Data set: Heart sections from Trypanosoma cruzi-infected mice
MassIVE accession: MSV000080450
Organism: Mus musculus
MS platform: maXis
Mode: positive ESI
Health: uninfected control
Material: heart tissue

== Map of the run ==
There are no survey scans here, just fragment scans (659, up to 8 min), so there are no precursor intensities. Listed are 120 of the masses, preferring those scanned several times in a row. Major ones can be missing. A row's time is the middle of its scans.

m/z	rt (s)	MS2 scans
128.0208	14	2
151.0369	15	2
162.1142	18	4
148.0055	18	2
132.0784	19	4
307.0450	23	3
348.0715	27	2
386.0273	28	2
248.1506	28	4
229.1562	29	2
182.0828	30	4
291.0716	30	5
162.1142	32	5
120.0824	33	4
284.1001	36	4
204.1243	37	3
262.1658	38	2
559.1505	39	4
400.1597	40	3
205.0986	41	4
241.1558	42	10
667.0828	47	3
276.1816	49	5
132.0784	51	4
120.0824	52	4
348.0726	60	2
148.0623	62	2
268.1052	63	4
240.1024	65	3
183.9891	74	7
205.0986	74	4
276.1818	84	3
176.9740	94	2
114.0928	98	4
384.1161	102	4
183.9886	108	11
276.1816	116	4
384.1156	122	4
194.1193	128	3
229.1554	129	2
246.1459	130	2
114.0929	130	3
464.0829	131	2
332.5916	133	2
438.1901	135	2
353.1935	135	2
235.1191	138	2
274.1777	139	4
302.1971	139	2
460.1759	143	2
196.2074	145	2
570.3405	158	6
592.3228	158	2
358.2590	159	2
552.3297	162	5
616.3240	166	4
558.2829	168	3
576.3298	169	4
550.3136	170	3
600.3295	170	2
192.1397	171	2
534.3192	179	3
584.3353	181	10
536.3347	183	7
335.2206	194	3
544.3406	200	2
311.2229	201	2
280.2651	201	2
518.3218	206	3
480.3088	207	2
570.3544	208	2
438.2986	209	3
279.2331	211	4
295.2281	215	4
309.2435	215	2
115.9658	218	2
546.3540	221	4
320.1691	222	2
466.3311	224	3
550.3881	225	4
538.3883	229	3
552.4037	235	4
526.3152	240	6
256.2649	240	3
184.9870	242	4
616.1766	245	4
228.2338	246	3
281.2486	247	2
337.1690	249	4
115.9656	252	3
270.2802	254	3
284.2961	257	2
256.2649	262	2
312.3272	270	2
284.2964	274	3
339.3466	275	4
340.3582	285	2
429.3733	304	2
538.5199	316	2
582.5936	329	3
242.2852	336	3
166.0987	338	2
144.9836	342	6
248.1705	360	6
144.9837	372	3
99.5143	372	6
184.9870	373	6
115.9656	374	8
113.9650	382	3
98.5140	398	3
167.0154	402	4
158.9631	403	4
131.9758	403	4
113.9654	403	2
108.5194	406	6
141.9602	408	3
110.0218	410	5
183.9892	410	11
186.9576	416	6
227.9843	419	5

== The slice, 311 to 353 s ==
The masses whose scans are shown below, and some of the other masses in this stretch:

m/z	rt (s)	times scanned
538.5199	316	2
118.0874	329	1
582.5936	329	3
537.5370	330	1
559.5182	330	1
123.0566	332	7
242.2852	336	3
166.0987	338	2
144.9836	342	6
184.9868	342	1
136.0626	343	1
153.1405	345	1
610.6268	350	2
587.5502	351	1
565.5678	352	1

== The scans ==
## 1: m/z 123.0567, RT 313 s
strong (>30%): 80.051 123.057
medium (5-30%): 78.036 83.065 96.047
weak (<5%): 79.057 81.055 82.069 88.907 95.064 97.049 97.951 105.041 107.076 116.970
Likely Nicotinamide, NC(=O)c1cccnc1 (C6H6N2O, [M+H]+). Confidence 0.88. Likely class: Pyridines and derivatives. This scan alone may not settle the call.
Assigned peaks: 123.057: C6H7N2O+ precursor; 96.047: C5H6NO+ (loss of HCN); 80.051: C5H6N+ (loss of HNCO); 78.036: C5H4N+ (loss of CH3NO)
Ranked candidates for C6H6N2O [M+H]+: 0.88 Nicotinamide, NC(=O)c1cccnc1; 0.12 none of these

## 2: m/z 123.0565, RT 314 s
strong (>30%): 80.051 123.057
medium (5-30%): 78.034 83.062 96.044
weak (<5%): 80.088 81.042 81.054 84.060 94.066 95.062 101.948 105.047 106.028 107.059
Likely Nicotinamide, NC(=O)c1cccnc1 (C6H6N2O, [M+H]+). Confidence 0.88. Likely class: Pyridines and derivatives.
Assigned peaks: 123.057: C6H7N2O+ precursor; 106.028: C6H4NO+ (loss of NH3); 96.044: C5H6NO+ (loss of HCN); 80.051: C5H6N+ (loss of HNCO); 78.034: C5H4N+ (loss of CH3NO)
Ranked candidates for C6H6N2O [M+H]+: 0.88 Nicotinamide, NC(=O)c1cccnc1; 0.12 none of these

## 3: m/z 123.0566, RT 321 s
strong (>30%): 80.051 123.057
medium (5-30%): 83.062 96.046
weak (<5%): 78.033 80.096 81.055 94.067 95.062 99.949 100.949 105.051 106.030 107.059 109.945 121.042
Likely Nicotinamide, NC(=O)c1cccnc1 (C6H6N2O, [M+H]+). Confidence 0.87. Likely class: Pyridines and derivatives.
Assigned peaks: 123.057: C6H7N2O+ precursor; 106.030: C6H4NO+ (loss of NH3); 96.046: C5H6NO+ (loss of HCN); 80.051: C5H6N+ (loss of HNCO)
Ranked candidates for C6H6N2O [M+H]+: 0.87 Nicotinamide, NC(=O)c1cccnc1; 0.13 none of these

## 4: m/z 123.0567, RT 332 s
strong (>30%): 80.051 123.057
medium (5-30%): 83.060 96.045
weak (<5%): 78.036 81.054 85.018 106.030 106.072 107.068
Likely Nicotinamide, NC(=O)c1cccnc1 (C6H6N2O, [M+H]+). Confidence 0.89.
Assigned peaks: 123.057: C6H7N2O+ precursor; 106.030: C6H4NO+ (loss of NH3); 96.045: C5H6NO+ (loss of HCN); 80.051: C5H6N+ (loss of HNCO); 78.036: C5H4N+ (loss of CH3NO)
Ranked candidates for C6H6N2O [M+H]+: 0.89 Nicotinamide, NC(=O)c1cccnc1; 0.11 none of these

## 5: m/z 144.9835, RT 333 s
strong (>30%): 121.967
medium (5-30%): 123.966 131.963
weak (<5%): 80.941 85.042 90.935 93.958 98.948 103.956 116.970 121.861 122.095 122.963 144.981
Likely inorganic or metal-containing ion. Confidence 0.80.

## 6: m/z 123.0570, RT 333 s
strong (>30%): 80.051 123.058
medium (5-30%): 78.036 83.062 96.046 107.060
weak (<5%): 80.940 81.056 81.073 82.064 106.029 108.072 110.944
Likely Nicotinamide, NC(=O)c1cccnc1 (C6H6N2O, [M+H]+). Confidence 0.87. Likely class: Pyridines and derivatives.
Assigned peaks: 123.058: C6H7N2O+ precursor; 106.029: C6H4NO+ (loss of NH3); 96.046: C5H6NO+ (loss of HCN); 80.051: C5H6N+ (loss of HNCO); 78.036: C5H4N+ (loss of CH3NO)
Ranked candidates for C6H6N2O [M+H]+: 0.87 Nicotinamide, NC(=O)c1cccnc1; 0.13 none of these

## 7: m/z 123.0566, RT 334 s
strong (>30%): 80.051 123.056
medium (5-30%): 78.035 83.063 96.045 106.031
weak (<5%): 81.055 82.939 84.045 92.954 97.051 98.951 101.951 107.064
Likely Nicotinamide, NC(=O)c1cccnc1 (C6H6N2O, [M+H]+). Confidence 0.88. Likely class: Pyridines and derivatives.
Assigned peaks: 123.056: C6H7N2O+ precursor; 106.031: C6H4NO+ (loss of NH3); 96.045: C5H6NO+ (loss of HCN); 84.045: C4H6NO+ (loss of C2HN); 80.051: C5H6N+ (loss of HNCO); 78.035: C5H4N+ (loss of CH3NO)
Ranked candidates for C6H6N2O [M+H]+: 0.88 Nicotinamide, NC(=O)c1cccnc1; 0.12 none of these

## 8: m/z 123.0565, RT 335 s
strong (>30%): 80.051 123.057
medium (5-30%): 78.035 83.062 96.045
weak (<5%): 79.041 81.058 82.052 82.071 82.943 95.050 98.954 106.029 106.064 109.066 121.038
Likely Nicotinamide, NC(=O)c1cccnc1 (C6H6N2O, [M+H]+). Confidence 0.88. Likely class: Pyridines and derivatives.
Assigned peaks: 123.057: C6H7N2O+ precursor; 106.029: C6H4NO+ (loss of NH3); 96.045: C5H6NO+ (loss of HCN); 80.051: C5H6N+ (loss of HNCO); 78.035: C5H4N+ (loss of CH3NO)
Ranked candidates for C6H6N2O [M+H]+: 0.88 Nicotinamide, NC(=O)c1cccnc1; 0.12 none of these

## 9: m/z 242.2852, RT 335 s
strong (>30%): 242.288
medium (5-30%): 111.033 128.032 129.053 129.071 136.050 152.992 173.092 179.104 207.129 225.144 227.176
Best ion formula, uncertain: C16H36N+.

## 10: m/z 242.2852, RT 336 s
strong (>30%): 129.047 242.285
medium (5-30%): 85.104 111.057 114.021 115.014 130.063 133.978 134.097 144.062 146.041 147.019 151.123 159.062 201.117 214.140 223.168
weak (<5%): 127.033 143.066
Best ion formula, uncertain: C16H36N+. This scan alone may not settle the call.

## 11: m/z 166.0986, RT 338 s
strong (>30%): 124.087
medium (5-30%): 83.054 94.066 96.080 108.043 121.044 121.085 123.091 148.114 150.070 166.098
Likely formula C8H11N3O ([M+H]+, ion C8H12N3O+). This scan alone may not settle the call. Confidence 0.89.
Assigned peaks: 166.098: C8H12N3O+ precursor; 124.087: C6H10N3+ (loss of C2H2O); 123.091: C7H11N2+ (loss of HNCO); 94.066: C6H8N+ (loss of C2H4N2O)

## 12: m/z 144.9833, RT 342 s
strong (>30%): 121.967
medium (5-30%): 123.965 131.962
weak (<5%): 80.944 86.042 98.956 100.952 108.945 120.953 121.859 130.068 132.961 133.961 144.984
Likely inorganic or metal-containing ion. Confidence 0.80.

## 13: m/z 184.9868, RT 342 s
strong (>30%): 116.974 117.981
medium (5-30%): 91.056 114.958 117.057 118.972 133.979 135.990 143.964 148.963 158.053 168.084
Likely inorganic or metal-containing ion. This scan alone may not settle the call. Confidence 0.78.

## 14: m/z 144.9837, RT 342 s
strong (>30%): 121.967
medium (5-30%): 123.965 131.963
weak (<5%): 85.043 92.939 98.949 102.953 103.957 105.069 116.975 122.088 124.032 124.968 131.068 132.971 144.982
Likely inorganic or metal-containing ion. Confidence 0.80.

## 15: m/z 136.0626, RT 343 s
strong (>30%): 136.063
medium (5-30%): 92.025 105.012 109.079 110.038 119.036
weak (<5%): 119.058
The ion is C5H6N5+.

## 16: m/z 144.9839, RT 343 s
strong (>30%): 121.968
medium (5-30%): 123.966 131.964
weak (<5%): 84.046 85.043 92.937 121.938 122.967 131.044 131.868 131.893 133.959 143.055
Likely inorganic or metal-containing ion. Confidence 0.80.

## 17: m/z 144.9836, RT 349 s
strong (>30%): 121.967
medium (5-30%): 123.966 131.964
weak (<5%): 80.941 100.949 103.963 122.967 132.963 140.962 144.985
Best ion formula, uncertain: C5H2N2NaS+. This scan alone may not settle the call. Much of the strong signal is not assigned to this ion.

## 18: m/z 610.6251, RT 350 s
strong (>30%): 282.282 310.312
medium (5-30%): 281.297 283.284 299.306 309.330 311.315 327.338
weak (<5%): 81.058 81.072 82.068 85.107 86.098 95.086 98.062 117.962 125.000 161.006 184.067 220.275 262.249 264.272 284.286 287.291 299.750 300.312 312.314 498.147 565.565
Ranked ion formulas (unconfirmed): C38H80N3O2+ 0.27.

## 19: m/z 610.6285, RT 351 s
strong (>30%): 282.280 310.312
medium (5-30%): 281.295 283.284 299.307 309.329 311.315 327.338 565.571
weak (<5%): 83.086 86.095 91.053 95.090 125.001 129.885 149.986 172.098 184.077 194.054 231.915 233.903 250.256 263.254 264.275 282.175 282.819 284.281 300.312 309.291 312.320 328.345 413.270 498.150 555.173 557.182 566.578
Precursor loses C2H7N to 565.571. Ranked ion formulas (unconfirmed): C38H80N3O2+ 0.19.

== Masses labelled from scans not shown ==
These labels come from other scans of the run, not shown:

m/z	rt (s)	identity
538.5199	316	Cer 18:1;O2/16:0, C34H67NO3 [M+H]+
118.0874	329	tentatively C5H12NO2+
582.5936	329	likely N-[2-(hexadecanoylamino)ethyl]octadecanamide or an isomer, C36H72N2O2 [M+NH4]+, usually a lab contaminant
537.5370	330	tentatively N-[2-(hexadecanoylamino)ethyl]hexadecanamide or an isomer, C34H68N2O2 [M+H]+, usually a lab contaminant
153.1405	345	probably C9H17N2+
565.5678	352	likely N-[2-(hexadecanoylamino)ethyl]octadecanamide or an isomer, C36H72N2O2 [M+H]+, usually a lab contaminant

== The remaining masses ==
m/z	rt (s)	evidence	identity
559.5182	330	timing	probably [M+Na]+ of the molecule that gives 537.5370 (tentatively N-[2-(hexadecanoylamino)ethyl]hexadecanamide or an isomer), usually a lab contaminant
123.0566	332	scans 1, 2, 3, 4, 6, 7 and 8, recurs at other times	likely Nicotinamide, C6H6N2O [M+H]+ (perhaps background, or a peak's tail)
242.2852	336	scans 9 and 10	tentatively C16H36N+
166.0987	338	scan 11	probably C8H11N3O [M+H]+
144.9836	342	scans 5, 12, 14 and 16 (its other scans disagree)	probably an inorganic or metal-containing ion
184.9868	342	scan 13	probably an inorganic or metal-containing ion
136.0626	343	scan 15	probably C5H6N5+
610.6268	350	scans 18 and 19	unlabelled
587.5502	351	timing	probably [M+Na]+ of the molecule that gives 565.5678 (likely N-[2-(hexadecanoylamino)ethyl]octadecanamide or an isomer), usually a lab contaminant

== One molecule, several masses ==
- At 330 s, 2 masses probably come from one molecule, tentatively N-[2-(hexadecanoylamino)ethyl]hexadecanamide or an isomer (C34H68N2O2), usually a lab contaminant: 537.5370 [M+H]+ and 559.5182 [M+Na]+.
- At 352 s, 2 masses probably come from one molecule, likely N-[2-(hexadecanoylamino)ethyl]octadecanamide or an isomer (C36H72N2O2), usually a lab contaminant: 565.5678 [M+H]+ and 587.5502 [M+Na]+.